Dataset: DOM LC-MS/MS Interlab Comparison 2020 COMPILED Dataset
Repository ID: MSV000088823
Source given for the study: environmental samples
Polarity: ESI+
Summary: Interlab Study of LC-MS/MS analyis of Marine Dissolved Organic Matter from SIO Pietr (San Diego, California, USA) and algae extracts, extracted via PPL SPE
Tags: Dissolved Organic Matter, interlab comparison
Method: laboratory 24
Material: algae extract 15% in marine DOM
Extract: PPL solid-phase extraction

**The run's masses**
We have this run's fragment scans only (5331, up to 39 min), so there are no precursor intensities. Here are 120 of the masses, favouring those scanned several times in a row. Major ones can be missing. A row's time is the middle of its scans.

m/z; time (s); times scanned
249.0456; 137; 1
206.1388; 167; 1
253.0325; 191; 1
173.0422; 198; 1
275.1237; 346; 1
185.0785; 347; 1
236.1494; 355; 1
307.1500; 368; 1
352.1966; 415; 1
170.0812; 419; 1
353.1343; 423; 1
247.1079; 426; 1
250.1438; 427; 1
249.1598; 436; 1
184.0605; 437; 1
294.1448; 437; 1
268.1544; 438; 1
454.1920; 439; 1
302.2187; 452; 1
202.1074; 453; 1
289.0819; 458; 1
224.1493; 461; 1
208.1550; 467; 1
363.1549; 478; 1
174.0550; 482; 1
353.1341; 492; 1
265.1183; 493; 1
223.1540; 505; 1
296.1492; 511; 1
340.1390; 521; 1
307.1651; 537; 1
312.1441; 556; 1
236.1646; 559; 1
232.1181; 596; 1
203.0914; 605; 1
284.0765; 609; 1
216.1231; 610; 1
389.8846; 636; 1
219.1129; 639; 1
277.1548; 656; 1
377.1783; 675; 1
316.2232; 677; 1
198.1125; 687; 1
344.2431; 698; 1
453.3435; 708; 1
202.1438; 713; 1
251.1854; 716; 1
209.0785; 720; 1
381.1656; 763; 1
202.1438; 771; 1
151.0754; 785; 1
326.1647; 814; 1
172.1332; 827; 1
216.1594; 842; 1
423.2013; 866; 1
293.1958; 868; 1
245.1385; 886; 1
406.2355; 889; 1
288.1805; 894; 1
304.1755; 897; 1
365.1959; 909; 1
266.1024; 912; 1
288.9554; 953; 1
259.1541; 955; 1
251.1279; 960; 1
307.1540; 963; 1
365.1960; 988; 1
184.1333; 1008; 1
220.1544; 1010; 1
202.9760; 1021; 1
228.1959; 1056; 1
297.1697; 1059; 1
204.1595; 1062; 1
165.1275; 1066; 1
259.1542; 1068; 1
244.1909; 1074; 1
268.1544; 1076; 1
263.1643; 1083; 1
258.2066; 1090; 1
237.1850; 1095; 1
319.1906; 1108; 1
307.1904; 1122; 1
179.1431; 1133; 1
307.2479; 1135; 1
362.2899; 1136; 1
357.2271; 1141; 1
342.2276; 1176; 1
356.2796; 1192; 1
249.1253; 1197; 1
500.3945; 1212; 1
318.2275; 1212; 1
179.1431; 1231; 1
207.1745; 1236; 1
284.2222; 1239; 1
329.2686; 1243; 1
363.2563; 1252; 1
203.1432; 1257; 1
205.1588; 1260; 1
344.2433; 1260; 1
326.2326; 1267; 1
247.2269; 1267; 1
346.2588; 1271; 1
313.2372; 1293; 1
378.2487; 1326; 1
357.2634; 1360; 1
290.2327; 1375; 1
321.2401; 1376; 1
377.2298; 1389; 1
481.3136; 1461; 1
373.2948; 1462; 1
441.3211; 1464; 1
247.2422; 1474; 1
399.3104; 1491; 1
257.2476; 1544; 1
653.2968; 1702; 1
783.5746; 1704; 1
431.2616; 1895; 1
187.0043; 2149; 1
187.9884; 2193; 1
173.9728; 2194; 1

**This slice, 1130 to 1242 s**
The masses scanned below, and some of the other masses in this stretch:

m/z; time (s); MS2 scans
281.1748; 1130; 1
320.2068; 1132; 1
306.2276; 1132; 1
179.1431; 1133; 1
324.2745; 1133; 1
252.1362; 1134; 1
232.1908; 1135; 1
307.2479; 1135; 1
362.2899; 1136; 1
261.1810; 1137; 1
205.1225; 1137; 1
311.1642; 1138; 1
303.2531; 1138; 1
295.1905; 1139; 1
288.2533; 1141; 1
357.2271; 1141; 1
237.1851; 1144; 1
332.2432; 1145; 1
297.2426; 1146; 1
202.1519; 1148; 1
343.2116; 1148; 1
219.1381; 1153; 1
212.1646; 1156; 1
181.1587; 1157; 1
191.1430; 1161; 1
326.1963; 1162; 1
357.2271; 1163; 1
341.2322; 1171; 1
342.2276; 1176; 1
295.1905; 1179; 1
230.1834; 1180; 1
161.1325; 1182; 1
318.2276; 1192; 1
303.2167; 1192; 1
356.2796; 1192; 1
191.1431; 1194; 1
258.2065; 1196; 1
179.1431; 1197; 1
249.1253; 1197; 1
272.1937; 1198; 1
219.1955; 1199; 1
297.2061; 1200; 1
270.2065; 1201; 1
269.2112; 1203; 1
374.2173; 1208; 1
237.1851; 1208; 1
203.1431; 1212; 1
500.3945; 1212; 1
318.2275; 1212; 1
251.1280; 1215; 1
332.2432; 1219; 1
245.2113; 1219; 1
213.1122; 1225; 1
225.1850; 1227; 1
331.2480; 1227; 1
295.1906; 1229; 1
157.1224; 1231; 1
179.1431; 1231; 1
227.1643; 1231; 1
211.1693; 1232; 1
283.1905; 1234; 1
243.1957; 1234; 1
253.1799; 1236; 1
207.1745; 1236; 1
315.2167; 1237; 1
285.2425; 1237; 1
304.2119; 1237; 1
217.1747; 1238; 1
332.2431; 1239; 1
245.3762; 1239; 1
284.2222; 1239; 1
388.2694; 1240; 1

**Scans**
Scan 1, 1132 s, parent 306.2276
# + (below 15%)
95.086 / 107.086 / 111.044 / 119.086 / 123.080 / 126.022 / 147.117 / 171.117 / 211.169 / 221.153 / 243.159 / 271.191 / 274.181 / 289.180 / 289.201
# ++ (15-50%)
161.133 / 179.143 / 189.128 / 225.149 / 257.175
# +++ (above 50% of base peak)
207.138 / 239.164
Ion C15H32NO5+, likely [M+NH4]+ of C15H28O5; structure open. (p = 0.99).
Fragment ions:
289.201 C15H29O5+
271.191 C15H27O4+
257.175 C14H25O4+
243.159 C13H23O4+
239.164 C14H23O3+
225.149 C13H21O3+
221.153 C14H21O2+
211.169 C13H23O2+
207.138 C13H19O2+
189.128 C13H17O+
179.143 C12H19O+
161.133 C12H17+
147.117 C11H15+
123.080 C8H11O+
119.086 C9H11+
111.044 C6H7O2+
107.086 C8H11+
95.086 C7H11+

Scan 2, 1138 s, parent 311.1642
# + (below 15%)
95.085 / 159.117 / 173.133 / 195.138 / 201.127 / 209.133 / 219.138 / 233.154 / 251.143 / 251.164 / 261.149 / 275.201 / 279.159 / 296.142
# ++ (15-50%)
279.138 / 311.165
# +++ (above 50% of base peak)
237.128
Ion formula C20H23O3+; adduct and structure open. (p = 1.00).
Fragment ions:
311.165 C20H23O3+ precursor
279.138 C19H19O2+
261.149 C16H21O3+
251.143 C18H19O+
237.128 C17H17O+

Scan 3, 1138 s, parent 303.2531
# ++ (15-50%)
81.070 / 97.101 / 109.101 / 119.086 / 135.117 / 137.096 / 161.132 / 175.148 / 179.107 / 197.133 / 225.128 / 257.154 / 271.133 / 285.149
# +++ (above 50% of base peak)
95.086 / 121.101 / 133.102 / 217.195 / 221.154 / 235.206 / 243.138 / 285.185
Ion C17H35O4+, likely [M+H]+ of C17H34O4; structure open. (p = 0.93).
Fragment ions:
235.206 C16H27O+
217.195 C16H25+
161.132 C12H17+
137.096 C9H13O+
135.117 C10H15+
133.102 C10H13+
121.101 C9H13+
119.086 C9H11+
109.101 C8H13+
97.101 C7H13+
95.086 C7H11+
81.070 C6H9+

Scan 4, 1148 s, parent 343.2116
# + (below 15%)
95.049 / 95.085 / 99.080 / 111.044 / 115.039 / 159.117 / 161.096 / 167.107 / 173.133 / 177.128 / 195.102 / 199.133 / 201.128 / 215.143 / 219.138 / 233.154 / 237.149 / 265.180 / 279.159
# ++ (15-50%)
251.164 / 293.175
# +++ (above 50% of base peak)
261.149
Ion formula C18H31O6+; adduct and structure open. (p = 1.00).
Fragment ions:
293.175 C17H25O4+
279.159 C16H23O4+
261.149 C16H21O3+
251.164 C15H23O3+
237.149 C14H21O3+
233.154 C15H21O2+
199.133 C11H19O3+
167.107 C10H15O2+
115.039 C5H7O3+
99.080 C6H11O+
95.049 C6H7O+

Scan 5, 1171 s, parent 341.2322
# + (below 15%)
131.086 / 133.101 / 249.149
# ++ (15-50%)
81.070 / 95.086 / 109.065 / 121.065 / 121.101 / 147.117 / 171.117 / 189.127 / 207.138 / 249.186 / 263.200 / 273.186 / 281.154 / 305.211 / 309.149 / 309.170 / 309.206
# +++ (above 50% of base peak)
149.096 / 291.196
Tentative composition C19H33O5+. (p = 0.81).
Fragment ions:
309.206 C18H29O4+
305.211 C19H29O3+
291.196 C18H27O3+
273.186 C18H25O2+
263.200 C17H27O2+
249.186 C16H25O2+
207.138 C13H19O2+
171.117 C13H15+
149.096 C10H13O+
147.117 C11H15+
133.101 C10H13+
131.086 C10H11+
121.101 C9H13+
121.065 C8H9O+
109.065 C7H9O+
95.086 C7H11+
81.070 C6H9+

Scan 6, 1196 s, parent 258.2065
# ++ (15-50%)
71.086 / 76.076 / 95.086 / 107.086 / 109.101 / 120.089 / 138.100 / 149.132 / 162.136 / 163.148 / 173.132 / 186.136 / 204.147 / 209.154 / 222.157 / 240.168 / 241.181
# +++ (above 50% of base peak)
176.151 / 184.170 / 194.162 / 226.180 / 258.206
Tentative composition C14H28NO3+. (p = 0.78).
Fragment ions:
258.206 C14H28NO3+ precursor
241.181 C14H25O3+
226.180 C13H24NO2+
209.154 C13H21O2+
184.170 C11H22NO+
173.132 C13H17+
163.148 C12H19+
149.132 C11H17+
109.101 C8H13+
107.086 C8H11+
95.086 C7H11+
76.076 C3H10NO+
71.086 C5H11+

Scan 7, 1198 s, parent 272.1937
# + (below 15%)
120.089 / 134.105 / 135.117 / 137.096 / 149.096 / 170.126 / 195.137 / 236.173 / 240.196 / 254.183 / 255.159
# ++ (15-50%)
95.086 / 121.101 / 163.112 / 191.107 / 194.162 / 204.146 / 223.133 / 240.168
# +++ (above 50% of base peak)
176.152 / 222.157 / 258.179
Tentative composition C15H27O4+. The selected precursor is its M+1 isotope peak.

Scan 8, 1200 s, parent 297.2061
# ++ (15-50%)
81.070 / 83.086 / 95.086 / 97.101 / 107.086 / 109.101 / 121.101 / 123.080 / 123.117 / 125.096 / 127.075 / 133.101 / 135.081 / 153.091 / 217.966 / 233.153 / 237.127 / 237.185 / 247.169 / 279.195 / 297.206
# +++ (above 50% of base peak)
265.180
Ion formula C17H29O4+; adduct and structure open. This scan alone may not settle the call. (p = 0.96).
Fragment ions:
297.206 C17H29O4+ precursor
279.195 C17H27O3+
265.180 C16H25O3+
247.169 C16H23O2+
237.185 C15H25O2+
233.153 C15H21O2+
153.091 C9H13O2+
135.081 C9H11O+
133.101 C10H13+
127.075 C7H11O2+
125.096 C8H13O+
123.117 C9H15+
123.080 C8H11O+
121.101 C9H13+
109.101 C8H13+
107.086 C8H11+
97.101 C7H13+
95.086 C7H11+
83.086 C6H11+
81.070 C6H9+

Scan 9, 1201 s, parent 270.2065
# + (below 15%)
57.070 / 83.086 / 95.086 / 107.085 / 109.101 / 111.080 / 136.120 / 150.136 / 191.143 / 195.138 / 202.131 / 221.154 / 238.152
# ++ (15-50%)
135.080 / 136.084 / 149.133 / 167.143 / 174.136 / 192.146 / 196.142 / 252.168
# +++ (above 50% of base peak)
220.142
Ion C15H28NO3+, likely [M+NH4]+ of C15H24O3; structure open. Some main peaks are unassigned, so the spectrum may be mixed.

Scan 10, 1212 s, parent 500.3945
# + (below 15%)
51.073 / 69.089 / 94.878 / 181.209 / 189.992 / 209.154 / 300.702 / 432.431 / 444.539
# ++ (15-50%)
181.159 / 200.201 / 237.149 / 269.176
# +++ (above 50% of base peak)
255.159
Tentative formulas, best first: C28H54NO6+ 0.81. Assuming C28H54NO6+: assigned product ions: 269.176 C15H25O4+, 255.159 C14H23O4+, 237.149 C14H21O3+, 209.154 C13H21O2+, 200.201 C12H26NO+, 181.159 C12H21O+.

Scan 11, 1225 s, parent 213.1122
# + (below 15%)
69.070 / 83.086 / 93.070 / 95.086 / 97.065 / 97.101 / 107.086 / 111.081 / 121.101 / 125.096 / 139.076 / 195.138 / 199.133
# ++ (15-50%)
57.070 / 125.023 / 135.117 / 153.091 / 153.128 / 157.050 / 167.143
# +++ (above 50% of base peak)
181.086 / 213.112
Ion C11H17O4+, likely [M+H]+ of C11H16O4; structure open. (p = 0.84).
Fragment ions:
213.112 C11H17O4+ precursor
181.086 C10H13O3+
157.050 C7H9O4+
153.091 C9H13O2+
139.076 C8H11O2+
135.117 C10H15+
125.096 C8H13O+
125.023 C6H5O3+
121.101 C9H13+
111.081 C7H11O+
107.086 C8H11+
97.101 C7H13+
97.065 C6H9O+
95.086 C7H11+
93.070 C7H9+
83.086 C6H11+
69.070 C5H9+
57.070 C4H9+

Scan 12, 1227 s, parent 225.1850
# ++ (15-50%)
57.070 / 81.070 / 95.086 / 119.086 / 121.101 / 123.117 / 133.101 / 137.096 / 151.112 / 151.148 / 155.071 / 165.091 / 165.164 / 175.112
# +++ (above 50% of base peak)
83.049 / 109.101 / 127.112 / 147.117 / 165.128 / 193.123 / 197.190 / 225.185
Ion formula C14H25O2+; adduct and structure open. (p = 1.00).
Fragment ions:
225.185 C14H25O2+ precursor
197.190 C13H25O+
165.164 C12H21+
165.128 C11H17O+
151.148 C11H19+
151.112 C10H15O+
147.117 C11H15+
137.096 C9H13O+
127.112 C8H15O+
123.117 C9H15+
121.101 C9H13+
119.086 C9H11+
109.101 C8H13+
95.086 C7H11+
83.049 C5H7O+
81.070 C6H9+
57.070 C4H9+

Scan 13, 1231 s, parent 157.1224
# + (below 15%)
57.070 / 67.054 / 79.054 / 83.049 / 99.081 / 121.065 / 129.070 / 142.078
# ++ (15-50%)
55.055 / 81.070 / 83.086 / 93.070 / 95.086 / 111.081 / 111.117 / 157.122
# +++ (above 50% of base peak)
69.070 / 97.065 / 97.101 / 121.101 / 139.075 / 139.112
Ion formula C9H17O2+; adduct and structure open. (p = 1.00).
Fragment ions:
157.122 C9H17O2+ precursor
139.112 C9H15O+
121.101 C9H13+
111.117 C8H15+
111.081 C7H11O+
99.081 C6H11O+
97.101 C7H13+
97.065 C6H9O+
95.086 C7H11+
93.070 C7H9+
83.086 C6H11+
83.049 C5H7O+
81.070 C6H9+
79.054 C6H7+
69.070 C5H9+
67.054 C5H7+
57.070 C4H9+
55.055 C4H7+

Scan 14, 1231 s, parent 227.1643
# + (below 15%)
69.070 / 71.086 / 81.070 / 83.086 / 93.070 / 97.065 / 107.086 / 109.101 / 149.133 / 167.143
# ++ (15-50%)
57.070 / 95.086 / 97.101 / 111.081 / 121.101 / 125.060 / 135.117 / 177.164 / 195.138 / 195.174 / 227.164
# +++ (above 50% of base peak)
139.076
Ion formula C13H23O3+; adduct and structure open. (p = 1.00).
Fragment ions:
227.164 C13H23O3+ precursor
195.138 C12H19O2+
167.143 C11H19O+
149.133 C11H17+
139.076 C8H11O2+
135.117 C10H15+
125.060 C7H9O2+
121.101 C9H13+
111.081 C7H11O+
109.101 C8H13+
107.086 C8H11+
97.101 C7H13+
97.065 C6H9O+
95.086 C7H11+
93.070 C7H9+
83.086 C6H11+
81.070 C6H9+
71.086 C5H11+
69.070 C5H9+
57.070 C4H9+

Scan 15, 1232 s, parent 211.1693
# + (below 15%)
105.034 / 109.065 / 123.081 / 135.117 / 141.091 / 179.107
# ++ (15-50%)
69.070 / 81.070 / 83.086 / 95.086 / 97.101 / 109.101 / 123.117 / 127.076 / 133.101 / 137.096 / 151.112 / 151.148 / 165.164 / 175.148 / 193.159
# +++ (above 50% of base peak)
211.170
Ion formula C13H23O2+; adduct and structure open. (p = 1.00).
Fragment ions:
211.170 C13H23O2+ precursor
193.159 C13H21O+
175.148 C13H19+
165.164 C12H21+
151.148 C11H19+
151.112 C10H15O+
141.091 C8H13O2+
137.096 C9H13O+
135.117 C10H15+
133.101 C10H13+
127.076 C7H11O2+
123.117 C9H15+
123.081 C8H11O+
109.101 C8H13+
109.065 C7H9O+
97.101 C7H13+
95.086 C7H11+
83.086 C6H11+
81.070 C6H9+
69.070 C5H9+

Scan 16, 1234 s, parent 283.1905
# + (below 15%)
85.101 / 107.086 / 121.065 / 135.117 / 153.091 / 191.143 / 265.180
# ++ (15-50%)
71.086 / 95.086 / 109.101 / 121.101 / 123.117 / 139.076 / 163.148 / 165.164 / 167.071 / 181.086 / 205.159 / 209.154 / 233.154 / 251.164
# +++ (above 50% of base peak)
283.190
Tentative composition C16H27O4+. (p = 0.89).
Fragment ions:
283.190 C16H27O4+ precursor
265.180 C16H25O3+
251.164 C15H23O3+
233.154 C15H21O2+
209.154 C13H21O2+
205.159 C14H21O+
191.143 C13H19O+
181.086 C10H13O3+
167.071 C9H11O3+
165.164 C12H21+
163.148 C12H19+
153.091 C9H13O2+
139.076 C8H11O2+
135.117 C10H15+
123.117 C9H15+
121.101 C9H13+
121.065 C8H9O+
109.101 C8H13+
107.086 C8H11+
95.086 C7H11+
85.101 C6H13+
71.086 C5H11+

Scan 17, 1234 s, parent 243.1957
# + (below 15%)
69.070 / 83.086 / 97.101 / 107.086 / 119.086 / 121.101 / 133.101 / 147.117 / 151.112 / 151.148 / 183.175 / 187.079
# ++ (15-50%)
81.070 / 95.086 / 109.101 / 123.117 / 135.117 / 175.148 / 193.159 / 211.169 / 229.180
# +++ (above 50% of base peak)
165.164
Ion C14H27O3+, likely [M+H]+ of C14H26O3; structure open. (p = 0.97).
Fragment ions:
229.180 C13H25O3+
211.169 C13H23O2+
193.159 C13H21O+
183.175 C12H23O+
175.148 C13H19+
165.164 C12H21+
151.148 C11H19+
147.117 C11H15+
133.101 C10H13+
123.117 C9H15+
121.101 C9H13+
119.086 C9H11+
109.101 C8H13+
107.086 C8H11+
97.101 C7H13+
95.086 C7H11+
83.086 C6H11+
81.070 C6H9+
69.070 C5H9+
Possible structures for C14H26O3 [M+H]+ (probability):
methyl 11-oxotridecanoate, CCC(=O)CCCCCCCCCC(=O)OC: 13%
not listed: 87%

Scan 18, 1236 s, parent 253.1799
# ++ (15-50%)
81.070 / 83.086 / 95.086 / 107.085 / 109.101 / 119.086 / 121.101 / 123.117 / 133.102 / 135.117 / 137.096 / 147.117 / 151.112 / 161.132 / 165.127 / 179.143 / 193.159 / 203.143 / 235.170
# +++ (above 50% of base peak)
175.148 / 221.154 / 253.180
Ion formula C15H25O3+; adduct and structure open. (p = 1.00).
Fragment ions:
253.180 C15H25O3+ precursor
235.170 C15H23O2+
221.154 C14H21O2+
203.143 C14H19O+
193.159 C13H21O+
179.143 C12H19O+
175.148 C13H19+
165.127 C11H17O+
161.132 C12H17+
151.112 C10H15O+
147.117 C11H15+
137.096 C9H13O+
135.117 C10H15+
133.102 C10H13+
123.117 C9H15+
121.101 C9H13+
119.086 C9H11+
109.101 C8H13+
107.085 C8H11+
95.086 C7H11+
83.086 C6H11+
81.070 C6H9+

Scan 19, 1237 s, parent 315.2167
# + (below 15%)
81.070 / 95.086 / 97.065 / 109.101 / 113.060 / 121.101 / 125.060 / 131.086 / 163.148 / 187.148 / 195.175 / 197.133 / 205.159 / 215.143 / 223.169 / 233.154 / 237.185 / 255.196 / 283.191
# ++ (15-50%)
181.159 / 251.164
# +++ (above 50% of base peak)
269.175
Ion C17H31O5+, likely [M+H]+ of C17H30O5; structure open. (p = 0.94).
Fragment ions:
283.191 C16H27O4+
269.175 C15H25O4+
255.196 C15H27O3+
251.164 C15H23O3+
237.185 C15H25O2+
233.154 C15H21O2+
223.169 C14H23O2+
215.143 C15H19O+
205.159 C14H21O+
195.175 C13H23O+
187.148 C14H19+
181.159 C12H21O+
163.148 C12H19+
125.060 C7H9O2+
121.101 C9H13+
113.060 C6H9O2+
97.065 C6H9O+
95.086 C7H11+
81.070 C6H9+

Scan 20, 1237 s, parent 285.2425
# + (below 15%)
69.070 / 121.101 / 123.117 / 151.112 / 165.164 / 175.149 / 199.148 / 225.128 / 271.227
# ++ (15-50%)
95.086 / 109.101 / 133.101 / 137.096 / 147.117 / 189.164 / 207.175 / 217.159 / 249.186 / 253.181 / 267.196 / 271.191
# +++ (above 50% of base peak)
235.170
Tentative composition C17H33O3+. (p = 0.88).
Fragment ions:
271.227 C16H31O3+
207.175 C14H23O+
189.164 C14H21+
165.164 C12H21+
151.112 C10H15O+
147.117 C11H15+
137.096 C9H13O+
133.101 C10H13+
123.117 C9H15+
121.101 C9H13+
109.101 C8H13+
95.086 C7H11+
69.070 C5H9+

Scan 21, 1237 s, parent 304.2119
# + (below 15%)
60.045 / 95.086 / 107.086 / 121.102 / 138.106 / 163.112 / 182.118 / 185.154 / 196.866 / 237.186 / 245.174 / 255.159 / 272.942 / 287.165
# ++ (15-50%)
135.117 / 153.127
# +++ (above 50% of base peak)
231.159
C15H30NO5+ fits the precursor's mass; [M+H]+ of C15H29NO5. Structure not assigned.
Fragment ions:
245.174 C13H25O4+
231.159 C12H23O4+
185.154 C11H21O2+
163.112 C11H15O+
153.127 C10H17O+
135.117 C10H15+
107.086 C8H11+
95.086 C7H11+
60.045 C2H6NO+

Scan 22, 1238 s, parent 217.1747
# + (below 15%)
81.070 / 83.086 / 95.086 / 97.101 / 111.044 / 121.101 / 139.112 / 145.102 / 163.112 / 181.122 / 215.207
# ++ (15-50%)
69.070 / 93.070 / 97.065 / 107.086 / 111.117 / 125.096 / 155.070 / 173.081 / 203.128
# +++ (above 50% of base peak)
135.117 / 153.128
Small ions: 111.117 C8H15+, 97.101 C7H13+, 83.086 C6H11+, 69.070 C5H9+.

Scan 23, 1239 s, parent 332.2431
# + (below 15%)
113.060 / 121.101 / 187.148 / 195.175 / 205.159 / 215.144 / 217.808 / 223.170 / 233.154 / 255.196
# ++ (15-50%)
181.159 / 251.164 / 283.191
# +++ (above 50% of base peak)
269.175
Ion formula C17H34NO5+; adduct and structure open. (p = 1.00).
Fragment ions:
283.191 C16H27O4+
269.175 C15H25O4+
251.164 C15H23O3+
223.170 C14H23O2+
181.159 C12H21O+

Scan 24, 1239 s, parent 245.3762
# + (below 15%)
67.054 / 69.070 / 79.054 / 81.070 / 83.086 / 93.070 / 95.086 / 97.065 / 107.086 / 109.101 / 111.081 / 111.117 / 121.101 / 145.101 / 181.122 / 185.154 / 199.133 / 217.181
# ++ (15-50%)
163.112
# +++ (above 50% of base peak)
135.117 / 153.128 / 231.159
Unassigned.

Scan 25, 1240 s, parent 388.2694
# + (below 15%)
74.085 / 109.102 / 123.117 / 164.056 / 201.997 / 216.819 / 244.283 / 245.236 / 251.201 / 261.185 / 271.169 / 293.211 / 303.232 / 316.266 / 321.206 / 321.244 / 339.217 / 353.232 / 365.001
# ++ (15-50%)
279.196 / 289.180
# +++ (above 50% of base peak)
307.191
Ion C20H38NO6+, likely [M+NH4]+ of C20H34O6; structure open. (p = 0.95).
Fragment ions:
353.232 C20H33O5+
339.217 C19H31O5+
321.206 C19H29O4+
307.191 C18H27O4+
289.180 C18H25O3+
279.196 C17H27O3+
271.169 C18H23O2+
261.185 C17H25O2+
251.201 C16H27O2+

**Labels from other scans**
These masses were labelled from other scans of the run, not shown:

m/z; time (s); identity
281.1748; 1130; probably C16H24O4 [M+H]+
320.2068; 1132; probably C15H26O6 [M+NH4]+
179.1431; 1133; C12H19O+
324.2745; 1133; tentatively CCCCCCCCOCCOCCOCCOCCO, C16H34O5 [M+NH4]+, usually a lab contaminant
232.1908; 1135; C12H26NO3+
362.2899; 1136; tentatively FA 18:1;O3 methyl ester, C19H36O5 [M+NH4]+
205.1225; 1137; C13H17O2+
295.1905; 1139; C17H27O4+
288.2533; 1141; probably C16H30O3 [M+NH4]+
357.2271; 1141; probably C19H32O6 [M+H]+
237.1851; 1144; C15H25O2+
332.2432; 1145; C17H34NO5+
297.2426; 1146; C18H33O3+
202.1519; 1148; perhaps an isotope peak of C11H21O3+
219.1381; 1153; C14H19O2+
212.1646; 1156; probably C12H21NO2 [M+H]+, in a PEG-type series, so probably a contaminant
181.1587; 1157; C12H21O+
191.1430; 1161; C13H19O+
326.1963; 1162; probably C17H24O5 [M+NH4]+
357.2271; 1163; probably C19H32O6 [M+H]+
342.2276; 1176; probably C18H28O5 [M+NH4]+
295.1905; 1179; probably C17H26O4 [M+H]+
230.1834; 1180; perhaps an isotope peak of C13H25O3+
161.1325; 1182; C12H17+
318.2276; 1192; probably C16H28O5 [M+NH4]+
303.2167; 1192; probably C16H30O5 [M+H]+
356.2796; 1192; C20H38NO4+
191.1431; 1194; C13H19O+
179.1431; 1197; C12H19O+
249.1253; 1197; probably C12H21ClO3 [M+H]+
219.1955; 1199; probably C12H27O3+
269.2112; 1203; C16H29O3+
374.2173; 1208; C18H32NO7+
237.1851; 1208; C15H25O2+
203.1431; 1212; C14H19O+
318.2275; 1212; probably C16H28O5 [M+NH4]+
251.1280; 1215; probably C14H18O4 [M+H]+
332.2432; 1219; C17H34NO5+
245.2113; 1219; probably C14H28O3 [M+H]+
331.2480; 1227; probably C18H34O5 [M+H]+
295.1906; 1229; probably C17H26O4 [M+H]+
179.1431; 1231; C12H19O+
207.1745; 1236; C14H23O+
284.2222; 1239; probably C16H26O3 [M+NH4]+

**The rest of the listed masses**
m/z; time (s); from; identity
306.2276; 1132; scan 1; probably C15H28O5 [M+NH4]+
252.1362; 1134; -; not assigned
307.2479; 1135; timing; probably [M+H]+ of the molecule that gives 324.2745 (tentatively CCCCCCCCOCCOCCOCCOCCO), usually a lab contaminant
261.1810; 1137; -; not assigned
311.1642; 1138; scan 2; C20H23O3+
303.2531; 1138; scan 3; probably C17H34O4 [M+H]+
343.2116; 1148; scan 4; C18H31O6+
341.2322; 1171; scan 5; tentatively C19H33O5+
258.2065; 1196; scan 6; tentatively C14H28NO3+
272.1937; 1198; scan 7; perhaps an isotope peak of C15H27O4+
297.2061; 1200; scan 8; probably C17H29O4+
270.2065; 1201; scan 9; probably C15H24O3 [M+NH4]+ (the spectrum may be mixed)
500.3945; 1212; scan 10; not assigned
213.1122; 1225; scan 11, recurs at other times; probably C11H16O4 [M+H]+ (perhaps background, or a peak's tail)
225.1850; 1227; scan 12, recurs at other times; C14H25O2+ (perhaps background, or a peak's tail)
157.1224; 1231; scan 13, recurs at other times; C9H17O2+ (perhaps background, or a peak's tail)
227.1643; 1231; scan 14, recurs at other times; C13H23O3+ (perhaps background, or a peak's tail)
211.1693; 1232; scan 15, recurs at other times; C13H23O2+ (perhaps background, or a peak's tail)
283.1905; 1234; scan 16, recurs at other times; tentatively C16H27O4+ (perhaps background, or a peak's tail)
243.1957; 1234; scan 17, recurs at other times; probably C14H26O3 [M+H]+ (perhaps background, or a peak's tail)
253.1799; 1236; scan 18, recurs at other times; C15H25O3+ (perhaps background, or a peak's tail)
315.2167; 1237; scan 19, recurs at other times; probably C17H30O5 [M+H]+ (perhaps background, or a peak's tail)
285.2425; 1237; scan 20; tentatively C17H33O3+
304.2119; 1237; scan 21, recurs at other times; probably C15H29NO5 [M+H]+ (perhaps background, or a peak's tail)
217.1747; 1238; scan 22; not assigned
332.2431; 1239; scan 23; C17H34NO5+
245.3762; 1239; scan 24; not assigned
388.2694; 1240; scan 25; probably C20H34O6 [M+NH4]+, in a PEG-type series, so probably a contaminant

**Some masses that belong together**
- At 1133 s, 2 masses probably come from one molecule, tentatively CCCCCCCCOCCOCCOCCOCCO (C16H34O5), usually a lab contaminant: 324.2745 [M+NH4]+ and 307.2479 [M+H]+.